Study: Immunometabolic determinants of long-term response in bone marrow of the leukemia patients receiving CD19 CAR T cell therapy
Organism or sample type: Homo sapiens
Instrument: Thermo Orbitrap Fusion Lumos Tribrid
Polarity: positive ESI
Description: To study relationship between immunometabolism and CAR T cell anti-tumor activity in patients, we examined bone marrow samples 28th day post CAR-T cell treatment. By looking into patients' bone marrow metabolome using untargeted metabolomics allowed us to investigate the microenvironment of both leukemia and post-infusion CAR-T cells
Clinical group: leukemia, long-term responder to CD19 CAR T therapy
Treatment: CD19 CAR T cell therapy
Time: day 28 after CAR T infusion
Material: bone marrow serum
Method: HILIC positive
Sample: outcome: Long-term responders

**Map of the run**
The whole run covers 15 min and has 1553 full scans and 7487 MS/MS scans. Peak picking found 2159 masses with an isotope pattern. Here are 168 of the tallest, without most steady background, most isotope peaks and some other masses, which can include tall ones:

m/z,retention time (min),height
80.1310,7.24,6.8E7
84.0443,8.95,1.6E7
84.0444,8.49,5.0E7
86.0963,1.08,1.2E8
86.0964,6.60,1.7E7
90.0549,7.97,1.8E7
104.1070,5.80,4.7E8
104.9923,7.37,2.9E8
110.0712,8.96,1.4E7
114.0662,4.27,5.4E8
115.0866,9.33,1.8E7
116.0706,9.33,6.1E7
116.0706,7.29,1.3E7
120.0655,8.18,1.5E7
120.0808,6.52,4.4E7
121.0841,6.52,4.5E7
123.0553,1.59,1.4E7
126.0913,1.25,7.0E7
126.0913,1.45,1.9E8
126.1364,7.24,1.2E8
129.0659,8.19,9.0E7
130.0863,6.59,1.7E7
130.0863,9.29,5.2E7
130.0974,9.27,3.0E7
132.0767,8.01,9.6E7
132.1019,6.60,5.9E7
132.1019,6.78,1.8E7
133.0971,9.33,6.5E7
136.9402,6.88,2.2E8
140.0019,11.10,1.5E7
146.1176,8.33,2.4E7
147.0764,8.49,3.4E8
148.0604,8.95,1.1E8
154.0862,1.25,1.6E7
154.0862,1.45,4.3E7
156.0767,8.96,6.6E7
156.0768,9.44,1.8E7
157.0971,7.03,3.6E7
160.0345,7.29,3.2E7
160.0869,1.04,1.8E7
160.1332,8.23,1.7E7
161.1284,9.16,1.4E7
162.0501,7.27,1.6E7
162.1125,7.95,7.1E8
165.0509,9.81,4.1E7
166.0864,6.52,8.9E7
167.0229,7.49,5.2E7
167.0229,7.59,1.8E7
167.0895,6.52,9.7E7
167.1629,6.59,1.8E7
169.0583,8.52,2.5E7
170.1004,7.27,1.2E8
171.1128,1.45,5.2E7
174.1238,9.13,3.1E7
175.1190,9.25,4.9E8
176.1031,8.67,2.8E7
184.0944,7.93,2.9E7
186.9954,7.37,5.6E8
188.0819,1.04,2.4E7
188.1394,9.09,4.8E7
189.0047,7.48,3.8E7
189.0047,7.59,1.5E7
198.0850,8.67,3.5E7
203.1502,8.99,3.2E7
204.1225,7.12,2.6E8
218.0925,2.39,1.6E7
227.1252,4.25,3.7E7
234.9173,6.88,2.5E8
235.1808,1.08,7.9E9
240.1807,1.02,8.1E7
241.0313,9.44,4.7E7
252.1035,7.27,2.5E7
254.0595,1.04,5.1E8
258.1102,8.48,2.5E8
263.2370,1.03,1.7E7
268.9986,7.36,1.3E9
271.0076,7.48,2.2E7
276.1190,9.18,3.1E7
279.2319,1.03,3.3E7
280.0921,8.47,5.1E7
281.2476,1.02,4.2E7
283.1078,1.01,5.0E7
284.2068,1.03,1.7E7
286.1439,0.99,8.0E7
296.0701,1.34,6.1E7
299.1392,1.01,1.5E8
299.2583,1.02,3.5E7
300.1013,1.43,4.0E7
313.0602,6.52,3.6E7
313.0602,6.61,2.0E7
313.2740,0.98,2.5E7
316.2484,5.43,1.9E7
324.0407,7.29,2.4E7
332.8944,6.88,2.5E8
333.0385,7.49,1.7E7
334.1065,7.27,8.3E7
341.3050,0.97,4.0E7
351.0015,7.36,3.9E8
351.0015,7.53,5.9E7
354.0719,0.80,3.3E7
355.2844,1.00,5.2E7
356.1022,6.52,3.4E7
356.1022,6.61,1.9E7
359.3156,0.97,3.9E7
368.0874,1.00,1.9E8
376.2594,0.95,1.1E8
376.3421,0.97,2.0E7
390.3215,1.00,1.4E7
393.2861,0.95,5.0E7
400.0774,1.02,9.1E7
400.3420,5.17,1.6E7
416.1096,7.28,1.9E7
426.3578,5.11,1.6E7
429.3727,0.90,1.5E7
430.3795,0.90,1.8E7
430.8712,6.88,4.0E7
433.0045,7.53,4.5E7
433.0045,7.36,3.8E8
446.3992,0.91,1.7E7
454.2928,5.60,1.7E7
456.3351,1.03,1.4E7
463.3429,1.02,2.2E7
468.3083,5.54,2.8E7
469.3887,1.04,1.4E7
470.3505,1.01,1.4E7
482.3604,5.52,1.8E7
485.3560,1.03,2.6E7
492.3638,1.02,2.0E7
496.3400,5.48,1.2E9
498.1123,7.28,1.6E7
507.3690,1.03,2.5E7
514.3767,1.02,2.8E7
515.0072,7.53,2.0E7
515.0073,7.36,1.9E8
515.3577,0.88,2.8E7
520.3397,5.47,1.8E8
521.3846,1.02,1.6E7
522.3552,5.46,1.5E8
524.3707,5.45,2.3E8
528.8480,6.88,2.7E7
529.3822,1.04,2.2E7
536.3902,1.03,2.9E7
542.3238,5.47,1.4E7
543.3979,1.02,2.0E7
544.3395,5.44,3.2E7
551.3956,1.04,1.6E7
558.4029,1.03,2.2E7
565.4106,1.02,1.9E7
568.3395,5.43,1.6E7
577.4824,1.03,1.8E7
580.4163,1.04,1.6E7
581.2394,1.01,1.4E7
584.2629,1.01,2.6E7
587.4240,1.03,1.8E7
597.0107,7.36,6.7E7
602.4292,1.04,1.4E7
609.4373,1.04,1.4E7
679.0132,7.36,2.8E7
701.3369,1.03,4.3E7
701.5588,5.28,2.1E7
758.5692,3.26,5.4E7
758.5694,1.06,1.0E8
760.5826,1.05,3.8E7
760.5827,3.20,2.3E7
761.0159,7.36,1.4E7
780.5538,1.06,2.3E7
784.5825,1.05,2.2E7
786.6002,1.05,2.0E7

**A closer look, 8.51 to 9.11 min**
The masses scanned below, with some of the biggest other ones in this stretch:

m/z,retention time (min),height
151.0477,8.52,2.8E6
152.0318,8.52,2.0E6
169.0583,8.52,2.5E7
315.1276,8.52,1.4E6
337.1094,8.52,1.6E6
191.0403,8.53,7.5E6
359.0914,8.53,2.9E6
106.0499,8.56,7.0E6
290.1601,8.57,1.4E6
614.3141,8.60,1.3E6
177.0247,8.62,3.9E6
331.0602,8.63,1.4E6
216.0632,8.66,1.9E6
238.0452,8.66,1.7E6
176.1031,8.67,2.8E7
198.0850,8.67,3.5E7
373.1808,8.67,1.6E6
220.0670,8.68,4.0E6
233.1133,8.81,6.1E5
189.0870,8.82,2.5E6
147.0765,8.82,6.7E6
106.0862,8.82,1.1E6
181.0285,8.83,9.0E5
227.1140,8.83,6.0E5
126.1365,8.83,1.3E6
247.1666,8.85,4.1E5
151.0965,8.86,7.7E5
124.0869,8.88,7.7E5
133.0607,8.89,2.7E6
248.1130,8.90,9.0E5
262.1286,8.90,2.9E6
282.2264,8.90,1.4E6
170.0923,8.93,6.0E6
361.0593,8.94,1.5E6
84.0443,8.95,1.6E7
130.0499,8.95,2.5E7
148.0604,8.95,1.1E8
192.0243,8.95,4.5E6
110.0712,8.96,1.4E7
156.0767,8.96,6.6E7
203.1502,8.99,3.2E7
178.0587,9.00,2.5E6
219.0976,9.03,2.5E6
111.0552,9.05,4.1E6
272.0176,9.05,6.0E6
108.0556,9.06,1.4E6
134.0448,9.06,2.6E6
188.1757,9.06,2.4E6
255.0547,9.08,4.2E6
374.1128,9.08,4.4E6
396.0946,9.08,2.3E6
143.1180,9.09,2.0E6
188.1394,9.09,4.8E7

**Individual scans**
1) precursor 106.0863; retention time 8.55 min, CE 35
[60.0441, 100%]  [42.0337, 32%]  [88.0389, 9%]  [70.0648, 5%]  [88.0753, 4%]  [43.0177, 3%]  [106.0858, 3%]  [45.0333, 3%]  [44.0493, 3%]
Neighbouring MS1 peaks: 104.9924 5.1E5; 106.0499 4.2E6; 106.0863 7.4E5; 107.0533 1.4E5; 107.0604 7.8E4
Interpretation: C4H12NO2+; most likely C4H11NO2 as [M+H]+. No structure assigned. (p = 1.00).
Peak assignments: 42.0337 C2H4N+; 60.0441 C2H6NO+; 70.0648 C4H8N+; 88.0753 C4H10NO+; 106.0858 C4H12NO2+ precursor
Candidates for C4H11NO2 [M+H]+, with the chance of each: Diethanolamine, OCCNCCO 13%; none of these 87%

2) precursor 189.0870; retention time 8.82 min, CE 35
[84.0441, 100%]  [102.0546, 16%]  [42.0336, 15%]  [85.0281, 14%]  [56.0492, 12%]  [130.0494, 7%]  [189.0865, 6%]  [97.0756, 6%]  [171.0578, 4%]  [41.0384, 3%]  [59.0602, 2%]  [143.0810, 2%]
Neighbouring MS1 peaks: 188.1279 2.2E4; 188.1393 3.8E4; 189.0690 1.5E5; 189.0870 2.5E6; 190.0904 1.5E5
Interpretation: C7H13N2O4+; most likely C7H12N2O4 as [M+H]+. No structure assigned. (p = 0.96).
Peak assignments: 42.0336 C2H4N+; 56.0492 C3H6N+; 84.0441 C4H6NO+; 85.0281 C4H5O2+; 97.0756 C5H9N2+; 102.0546 C4H8NO2+; 130.0494 C5H8NO3+; 189.0865 C7H13N2O4+ precursor
Candidates for C7H12N2O4 [M+H]+, with the chance of each: 2-(1-aminoethylideneamino)pentanedioic acid, CC(N)=NC(CCC(=O)O)C(=O)O 27%; 2-(ethyldiazenyl)pentanedioic acid, CCN=NC(CCC(=O)O)C(=O)O 10%; 2-(methyliminomethylamino)pentanedioic acid, CN=CNC(CCC(=O)O)C(=O)O 8%; none of these 55%

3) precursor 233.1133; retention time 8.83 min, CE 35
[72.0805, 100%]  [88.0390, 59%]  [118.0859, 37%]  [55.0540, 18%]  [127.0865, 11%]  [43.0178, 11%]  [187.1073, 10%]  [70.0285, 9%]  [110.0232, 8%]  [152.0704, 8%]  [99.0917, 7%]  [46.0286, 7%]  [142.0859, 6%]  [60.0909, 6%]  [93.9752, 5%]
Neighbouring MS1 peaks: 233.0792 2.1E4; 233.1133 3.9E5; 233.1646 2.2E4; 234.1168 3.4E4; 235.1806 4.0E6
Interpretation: C9H17N2O5+; most likely C9H16N2O5 as [M+H]+. No structure assigned. (p = 0.98). Class: Carboxylic acids and derivatives.
Peak assignments: 43.0178 C2H3O+; 46.0286 CH4NO+; 55.0540 C4H7+; 70.0285 C3H4NO+; 72.0805 C4H10N+; 88.0390 C3H6NO2+; 99.0917 C5H11N2+; 110.0232 C5H4NO2+; 118.0859 C5H12NO2+; 127.0865 C6H11N2O+; 142.0859 C7H12NO2+; 152.0704 C8H10NO2+; 187.1073 C8H15N2O3+
Candidates for C9H16N2O5 [M+H]+, with the chance of each: Aspartyl-Valine, CC(C)C(NC(=O)C(N)CC(=O)O)C(=O)O 14%; none of these 86%

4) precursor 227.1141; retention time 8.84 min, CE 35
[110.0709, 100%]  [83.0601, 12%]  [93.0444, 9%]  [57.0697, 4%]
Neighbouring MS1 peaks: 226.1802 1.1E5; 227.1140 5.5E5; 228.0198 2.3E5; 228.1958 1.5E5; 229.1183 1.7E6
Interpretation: C9H15N4O3+; most likely C9H14N4O3 as [M+H]+. No structure assigned. (p = 0.97). Class: Carboxylic acids and derivatives.
Peak assignments: 83.0601 C4H7N2+; 93.0444 C5H5N2+; 110.0709 C5H8N3+
Candidates for C9H14N4O3 [M+H]+, with the chance of each: CC(NC(=O)C(N)Cc1cnc[nH]1)C(=O)O 12%; Alanylhistidine, CC(N)C(=O)NC(Cc1cnc[nH]1)C(=O)O 3%; none of these 85%

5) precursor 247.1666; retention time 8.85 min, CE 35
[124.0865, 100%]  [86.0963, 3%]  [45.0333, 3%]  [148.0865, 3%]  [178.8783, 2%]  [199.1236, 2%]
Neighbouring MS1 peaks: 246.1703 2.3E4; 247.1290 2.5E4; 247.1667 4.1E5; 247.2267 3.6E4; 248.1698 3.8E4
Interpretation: Composition C12H19N6+; not identified further. (p = 0.92).
Peak assignments: 124.0865 C6H10N3+

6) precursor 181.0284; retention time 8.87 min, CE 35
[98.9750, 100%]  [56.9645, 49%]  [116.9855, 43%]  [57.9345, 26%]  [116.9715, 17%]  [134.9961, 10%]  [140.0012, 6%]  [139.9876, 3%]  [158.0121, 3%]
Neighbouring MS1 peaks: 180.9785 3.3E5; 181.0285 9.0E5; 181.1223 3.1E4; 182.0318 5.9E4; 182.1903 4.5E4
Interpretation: Likely inorganic or metal-containing ion. (p = 0.80)

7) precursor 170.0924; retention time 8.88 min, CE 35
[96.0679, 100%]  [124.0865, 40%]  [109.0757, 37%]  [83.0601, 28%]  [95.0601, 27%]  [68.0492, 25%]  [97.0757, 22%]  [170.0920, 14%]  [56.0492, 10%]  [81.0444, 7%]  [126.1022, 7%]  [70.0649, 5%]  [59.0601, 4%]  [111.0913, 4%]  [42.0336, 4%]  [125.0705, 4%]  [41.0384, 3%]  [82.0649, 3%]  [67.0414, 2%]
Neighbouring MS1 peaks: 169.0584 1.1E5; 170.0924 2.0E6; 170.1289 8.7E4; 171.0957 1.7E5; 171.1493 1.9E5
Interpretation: [M+H]+ of C7H11N3O2; best candidate, uncertain: 3-methylhistidine, Cn1cncc1CC(N)C(=O)O. (p = 0.57). Class: Carboxylic acids and derivatives.
Peak assignments: 42.0336 C2H4N+; 56.0492 C3H6N+; 59.0601 C2H7N2+; 68.0492 C4H6N+; 70.0649 C4H8N+; 81.0444 C4H5N2+; 83.0601 C4H7N2+; 95.0601 C5H7N2+; 97.0757 C5H9N2+; 109.0757 C6H9N2+; 111.0913 C6H11N2+; 124.0865 C6H10N3+; 126.1022 C6H12N3+; 170.0920 C7H12N3O2+ precursor
Candidates for C7H11N3O2 [M+H]+, with the chance of each: 3-methylhistidine, Cn1cncc1CC(N)C(=O)O 57%; 1-Methyl-L-histidine, Cn1cnc(CC(N)C(=O)O)c1 19%; none of these 24%

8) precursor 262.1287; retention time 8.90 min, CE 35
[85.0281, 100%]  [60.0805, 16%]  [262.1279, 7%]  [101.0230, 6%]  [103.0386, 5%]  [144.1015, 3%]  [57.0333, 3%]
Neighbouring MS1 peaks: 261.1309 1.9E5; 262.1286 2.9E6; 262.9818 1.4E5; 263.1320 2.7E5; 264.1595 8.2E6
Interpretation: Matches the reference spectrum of CAR 4:1;O2: C11H19NO6, ion [M+H]+. Class: acylcarnitine.
Peak assignments: 57.0333 C3H5O+; 60.0805 C3H10N+; 85.0281 C4H5O2+; 101.0230 C4H5O3+; 103.0386 C4H7O3+; 144.1015 C7H14NO2+; 262.1279 C11H20NO6+ precursor

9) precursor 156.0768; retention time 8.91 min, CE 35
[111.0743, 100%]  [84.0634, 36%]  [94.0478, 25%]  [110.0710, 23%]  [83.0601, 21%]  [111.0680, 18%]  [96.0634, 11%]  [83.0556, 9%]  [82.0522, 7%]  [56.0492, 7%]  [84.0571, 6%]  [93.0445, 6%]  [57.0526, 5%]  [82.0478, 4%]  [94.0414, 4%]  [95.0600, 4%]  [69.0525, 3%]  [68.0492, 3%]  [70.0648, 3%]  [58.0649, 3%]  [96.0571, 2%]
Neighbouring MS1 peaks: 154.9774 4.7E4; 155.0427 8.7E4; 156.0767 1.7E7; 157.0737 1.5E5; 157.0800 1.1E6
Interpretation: Composition C6H10N3O2+; not identified further. Some main peaks are unassigned, so the spectrum may be mixed.

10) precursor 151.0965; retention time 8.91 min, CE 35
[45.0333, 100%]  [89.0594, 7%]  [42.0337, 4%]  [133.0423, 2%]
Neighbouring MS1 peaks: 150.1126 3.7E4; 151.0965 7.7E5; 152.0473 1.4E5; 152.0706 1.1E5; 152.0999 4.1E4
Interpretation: [M+H]+ of C6H14O4, probably Triethylene glycol, OCCOCCOCCO. (p = 0.77).
Peak assignments: 45.0333 C2H5O+; 89.0594 C4H9O2+ (*CCOCCO)
Candidates for C6H14O4 [M+H]+, with the chance of each: Triethylene glycol, OCCOCCOCCO 77%; none of these 23%

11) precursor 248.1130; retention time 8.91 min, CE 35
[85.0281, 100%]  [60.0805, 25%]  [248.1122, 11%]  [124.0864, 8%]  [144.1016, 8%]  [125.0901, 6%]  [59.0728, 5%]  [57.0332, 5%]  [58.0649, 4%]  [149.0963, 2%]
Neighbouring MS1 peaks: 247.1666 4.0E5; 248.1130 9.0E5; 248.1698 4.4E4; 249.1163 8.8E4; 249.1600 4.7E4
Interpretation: [M+H]+ of Malonylcarnitine (C10H17NO6); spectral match. C[N+](C)(C)CC(CC(=O)[O-])OC(=O)CC(=O)O Lipid shorthand: CAR 3:1;O2.
Peak assignments: 57.0332 C3H5O+; 58.0649 C3H8N+ dimethyliminium; 60.0805 C3H10N+ protonated trimethylamine; 85.0281 C4H5O2+ acylcarnitine marker; 144.1016 C7H14NO2+ (*C(CC(=O)[O-])C[N+](C)(C)C); 248.1122 C10H18NO6+ precursor

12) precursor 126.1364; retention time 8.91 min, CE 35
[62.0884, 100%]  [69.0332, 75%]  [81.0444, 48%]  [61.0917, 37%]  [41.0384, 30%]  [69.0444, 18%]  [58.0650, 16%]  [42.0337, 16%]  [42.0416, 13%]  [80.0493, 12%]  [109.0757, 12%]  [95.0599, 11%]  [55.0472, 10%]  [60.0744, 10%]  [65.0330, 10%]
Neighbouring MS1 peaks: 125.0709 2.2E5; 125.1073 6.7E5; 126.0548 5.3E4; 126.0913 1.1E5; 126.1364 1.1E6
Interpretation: Unassigned.

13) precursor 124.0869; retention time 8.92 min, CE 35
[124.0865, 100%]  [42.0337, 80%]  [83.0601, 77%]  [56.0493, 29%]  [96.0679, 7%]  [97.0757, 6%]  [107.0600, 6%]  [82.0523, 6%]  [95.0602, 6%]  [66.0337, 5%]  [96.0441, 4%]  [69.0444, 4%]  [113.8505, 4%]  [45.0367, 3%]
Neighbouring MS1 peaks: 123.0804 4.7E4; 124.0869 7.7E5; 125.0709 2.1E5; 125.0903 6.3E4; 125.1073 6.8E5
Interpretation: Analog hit: 2,3,5-Trimethylpyrazine | Cc1cnc(C)c(C)n1 | [M+H]+ | delta +0.9952 | +N -CH. That gives C6H9N3 ([M+H]+). The formula is firmer than the structure.
Peak assignments: 42.0337 C2H4N+; 56.0493 C3H6N+; 66.0337 C4H4N+; 83.0601 C4H7N2+; 95.0602 C5H7N2+; 97.0757 C5H9N2+; 107.0600 C6H7N2+; 124.0865 C6H10N3+ precursor

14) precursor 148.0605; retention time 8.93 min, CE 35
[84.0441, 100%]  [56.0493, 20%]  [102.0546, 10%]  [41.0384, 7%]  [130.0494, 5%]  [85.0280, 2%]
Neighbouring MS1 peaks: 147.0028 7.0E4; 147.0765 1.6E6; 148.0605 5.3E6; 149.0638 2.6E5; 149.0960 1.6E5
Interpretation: Putatively glutamic acid (C5H9NO4, [M+H]+): NC(CCC(=O)O)C(=O)O Regioisomers cannot be ruled out by MS2.
Peak assignments: 41.0384 C3H5+; 56.0493 C3H6N+; 84.0441 C4H6NO+; 85.0280 C4H5O2+; 102.0546 C4H8NO2+

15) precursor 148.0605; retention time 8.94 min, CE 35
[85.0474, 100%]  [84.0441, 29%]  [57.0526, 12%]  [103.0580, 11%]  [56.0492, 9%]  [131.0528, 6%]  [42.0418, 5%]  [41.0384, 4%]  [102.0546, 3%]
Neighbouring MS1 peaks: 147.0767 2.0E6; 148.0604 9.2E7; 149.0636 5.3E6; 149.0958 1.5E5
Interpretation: Composition C5H10NO4+; not identified further. Some main peaks are unassigned, so the spectrum may be mixed.

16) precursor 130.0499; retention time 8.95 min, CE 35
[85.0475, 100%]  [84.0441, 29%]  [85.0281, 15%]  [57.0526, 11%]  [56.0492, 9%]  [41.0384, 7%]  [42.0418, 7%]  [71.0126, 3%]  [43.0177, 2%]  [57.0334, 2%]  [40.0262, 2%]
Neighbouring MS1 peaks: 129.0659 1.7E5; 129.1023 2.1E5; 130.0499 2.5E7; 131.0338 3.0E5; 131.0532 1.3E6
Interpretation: Comes out with scan 14, and the two masses fit one molecule, C5H9NO4, as [M+H]+ there and [M+H-H2O]+ here. That would make the ion C5H8NO3+.

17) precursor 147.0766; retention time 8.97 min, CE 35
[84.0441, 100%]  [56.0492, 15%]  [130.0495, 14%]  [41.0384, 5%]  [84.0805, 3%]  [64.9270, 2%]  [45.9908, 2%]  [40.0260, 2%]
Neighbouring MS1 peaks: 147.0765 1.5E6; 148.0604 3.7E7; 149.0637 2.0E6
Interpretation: [M+H]+ of C5H10N2O3; best candidate, uncertain: Glutamine, NC(=O)CCC(N)C(=O)O. (p = 0.67). Class: Carboxylic acids and derivatives.
Peak assignments: 41.0384 C3H5+; 56.0492 C3H6N+; 84.0441 C4H6NO+; 130.0495 C5H8NO3+
Candidates for C5H10N2O3 [M+H]+, with the chance of each: Glutamine, NC(=O)CCC(N)C(=O)O 67%; none of these 33%

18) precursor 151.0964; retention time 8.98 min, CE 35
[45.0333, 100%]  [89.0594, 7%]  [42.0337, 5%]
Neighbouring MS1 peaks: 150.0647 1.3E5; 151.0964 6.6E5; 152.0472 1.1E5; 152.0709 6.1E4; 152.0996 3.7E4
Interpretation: [M+H]+ of C6H14O4, probably Triethylene glycol, OCCOCCOCCO. (p = 0.77). Class: Organooxygen compounds.
Peak assignments: 45.0333 C2H5O+; 89.0594 C4H9O2+ (*CCOCCO)
Candidates for C6H14O4 [M+H]+, with the chance of each: Triethylene glycol, OCCOCCOCCO 77%; none of these 23%

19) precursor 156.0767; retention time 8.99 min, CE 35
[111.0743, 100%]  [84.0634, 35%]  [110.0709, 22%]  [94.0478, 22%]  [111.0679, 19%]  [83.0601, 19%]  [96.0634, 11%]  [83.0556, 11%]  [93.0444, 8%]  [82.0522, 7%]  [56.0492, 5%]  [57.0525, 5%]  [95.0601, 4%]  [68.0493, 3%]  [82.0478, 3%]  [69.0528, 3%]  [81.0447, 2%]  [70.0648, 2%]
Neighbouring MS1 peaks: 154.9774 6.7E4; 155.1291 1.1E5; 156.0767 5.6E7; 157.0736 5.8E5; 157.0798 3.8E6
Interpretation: Composition C6H10N3O2+; not identified further. Some main peaks are unassigned, so the spectrum may be mixed.

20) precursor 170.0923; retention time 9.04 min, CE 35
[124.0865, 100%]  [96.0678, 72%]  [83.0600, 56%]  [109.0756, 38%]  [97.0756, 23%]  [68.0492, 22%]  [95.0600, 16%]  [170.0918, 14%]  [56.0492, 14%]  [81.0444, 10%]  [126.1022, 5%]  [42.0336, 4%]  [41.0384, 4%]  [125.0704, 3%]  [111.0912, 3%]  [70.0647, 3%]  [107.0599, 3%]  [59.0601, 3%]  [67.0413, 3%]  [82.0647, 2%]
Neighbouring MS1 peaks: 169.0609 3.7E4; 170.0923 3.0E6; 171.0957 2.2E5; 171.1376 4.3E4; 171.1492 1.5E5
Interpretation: [M+H]+ of C7H11N3O2, probably 1-Methyl-L-histidine, Cn1cnc(CC(N)C(=O)O)c1. (p = 0.88). Class: Carboxylic acids and derivatives.
Peak assignments: 42.0336 C2H4N+; 56.0492 C3H6N+; 68.0492 C4H6N+; 81.0444 C4H5N2+ (*c1cn(C)cn1); 83.0600 C4H7N2+ (*c1cn(C)cn1); 95.0600 C5H7N2+ (*Cc1cn(C)cn1); 97.0756 C5H9N2+ (*Cc1cn(C)cn1); 109.0756 C6H9N2+; 124.0865 C6H10N3+; 126.1022 C6H12N3+; 170.0918 C7H12N3O2+ precursor
Candidates for C7H11N3O2 [M+H]+, with the chance of each: 1-Methyl-L-histidine, Cn1cnc(CC(N)C(=O)O)c1 88%; none of these 12%

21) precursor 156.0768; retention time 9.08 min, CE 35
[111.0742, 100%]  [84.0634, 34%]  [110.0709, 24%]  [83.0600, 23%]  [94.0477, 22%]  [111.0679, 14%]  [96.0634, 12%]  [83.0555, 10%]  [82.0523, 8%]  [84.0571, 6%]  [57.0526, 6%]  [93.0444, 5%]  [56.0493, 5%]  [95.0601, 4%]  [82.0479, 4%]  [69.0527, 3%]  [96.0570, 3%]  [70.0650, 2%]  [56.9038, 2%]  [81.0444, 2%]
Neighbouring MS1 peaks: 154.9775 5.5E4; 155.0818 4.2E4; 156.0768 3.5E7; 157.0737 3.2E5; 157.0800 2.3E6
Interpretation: Composition C6H10N3O2+; not identified further. Some main peaks are unassigned, so the spectrum may be mixed.

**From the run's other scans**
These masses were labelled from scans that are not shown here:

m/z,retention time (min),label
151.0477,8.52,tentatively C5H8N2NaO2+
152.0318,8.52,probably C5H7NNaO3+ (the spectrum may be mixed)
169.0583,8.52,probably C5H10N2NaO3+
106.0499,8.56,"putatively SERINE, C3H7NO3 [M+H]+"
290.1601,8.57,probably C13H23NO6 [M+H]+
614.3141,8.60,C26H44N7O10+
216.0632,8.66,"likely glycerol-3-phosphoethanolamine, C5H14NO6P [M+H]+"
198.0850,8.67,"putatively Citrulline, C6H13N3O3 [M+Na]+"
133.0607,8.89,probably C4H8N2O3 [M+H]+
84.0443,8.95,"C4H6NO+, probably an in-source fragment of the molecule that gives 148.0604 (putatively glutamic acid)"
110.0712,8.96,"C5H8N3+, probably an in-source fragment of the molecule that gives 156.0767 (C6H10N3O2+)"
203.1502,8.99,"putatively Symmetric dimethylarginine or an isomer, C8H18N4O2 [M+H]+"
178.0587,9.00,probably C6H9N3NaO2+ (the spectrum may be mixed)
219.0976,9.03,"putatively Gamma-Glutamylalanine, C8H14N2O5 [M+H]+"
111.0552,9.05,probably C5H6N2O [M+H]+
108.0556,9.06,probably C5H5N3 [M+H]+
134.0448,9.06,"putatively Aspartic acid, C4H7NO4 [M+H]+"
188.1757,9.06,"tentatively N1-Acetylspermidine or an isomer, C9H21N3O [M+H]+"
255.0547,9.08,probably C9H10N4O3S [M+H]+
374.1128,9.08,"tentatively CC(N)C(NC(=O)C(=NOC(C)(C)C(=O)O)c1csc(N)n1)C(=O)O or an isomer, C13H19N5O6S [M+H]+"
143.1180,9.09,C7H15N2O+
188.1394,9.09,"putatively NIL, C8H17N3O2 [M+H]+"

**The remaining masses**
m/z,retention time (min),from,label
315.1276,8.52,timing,probably [2M+Na]+ of the molecule that gives 169.0583 (C5H10N2O3)
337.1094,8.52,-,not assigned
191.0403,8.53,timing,probably [M+2Na-H]+ of the molecule that gives 169.0583 (C5H10N2O3)
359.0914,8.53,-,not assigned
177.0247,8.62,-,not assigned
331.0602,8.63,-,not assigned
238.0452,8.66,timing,probably [M+Na]+ of the molecule that gives 216.0632 (likely glycerol-3-phosphoethanolamine)
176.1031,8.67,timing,probably [M+H]+ of the molecule that gives 198.0850 (putatively Citrulline)
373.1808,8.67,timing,probably [2M+Na]+ of the molecule that gives 198.0850 (putatively Citrulline)
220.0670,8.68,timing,probably [M+2Na-H]+ of the molecule that gives 198.0850 (putatively Citrulline)
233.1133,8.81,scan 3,probably C9H16N2O5 [M+H]+
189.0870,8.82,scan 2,probably C7H12N2O4 [M+H]+
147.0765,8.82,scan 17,"tentatively Glutamine, C5H10N2O3 [M+H]+"
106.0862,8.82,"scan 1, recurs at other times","probably C4H11NO2 [M+H]+ (perhaps background, or a peak's tail)"
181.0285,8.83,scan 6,probably an inorganic or metal-containing ion
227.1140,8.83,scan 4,probably C9H14N4O3 [M+H]+
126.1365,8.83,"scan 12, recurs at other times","not assigned (perhaps background, or a peak's tail)"
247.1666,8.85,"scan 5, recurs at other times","C12H19N6+ (perhaps background, or a peak's tail)"
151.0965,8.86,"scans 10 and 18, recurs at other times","likely Triethylene glycol, C6H14O4 [M+H]+, usually a lab contaminant (perhaps background, or a peak's tail)"
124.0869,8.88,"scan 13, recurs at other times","probably C6H9N3 [M+H]+ (perhaps background, or a peak's tail)"
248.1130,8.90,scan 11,"putatively Malonylcarnitine, C10H17NO6 [M+H]+"
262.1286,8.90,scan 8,"putatively CAR 4:1;O2, C11H19NO6 [M+H]+"
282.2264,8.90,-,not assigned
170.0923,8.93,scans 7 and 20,"likely 1-Methyl-L-histidine, C7H11N3O2 [M+H]+"
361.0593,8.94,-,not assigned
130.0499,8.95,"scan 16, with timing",probably [M+H-H2O]+ of the molecule that gives 148.0604 (putatively glutamic acid)
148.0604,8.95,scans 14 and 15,"putatively glutamic acid, C5H9NO4 [M+H]+"
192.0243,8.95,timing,probably [M+2Na-H]+ of the molecule that gives 148.0604 (putatively glutamic acid)
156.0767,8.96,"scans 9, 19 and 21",probably C6H10N3O2+ (the spectrum may be mixed)
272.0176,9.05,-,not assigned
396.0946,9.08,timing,probably [M+Na]+ of the molecule that gives 374.1128 (C13H19N5O6S)

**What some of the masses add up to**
- At 8.52 min, 3 masses probably come from one molecule, C5H10N2O3: 169.0583 [M+Na]+, 191.0403 [M+2Na-H]+ and 315.1276 [2M+Na]+.
- At 8.66 min, 2 masses probably come from one molecule, likely glycerol-3-phosphoethanolamine (C5H14NO6P): 216.0632 [M+H]+ and 238.0452 [M+Na]+.
- At 8.67 min, 4 masses probably come from one molecule, putatively Citrulline (C6H13N3O3): 198.0850 [M+Na]+, 176.1031 [M+H]+, 220.0670 [M+2Na-H]+ and 373.1808 [2M+Na]+.
- At 8.95 min, 4 masses probably come from one molecule, putatively glutamic acid (C5H9NO4): 148.0604 [M+H]+, 130.0499 [M+H-H2O]+, 192.0243 [M+2Na-H]+ and 84.0443 fragment.
- At 9.08 min, 2 masses probably come from one molecule, tentatively CC(N)C(NC(=O)C(=NOC(C)(C)C(=O)O)c1csc(N)n1)C(=O)O or an isomer (C13H19N5O6S): 374.1128 [M+H]+ and 396.0946 [M+Na]+.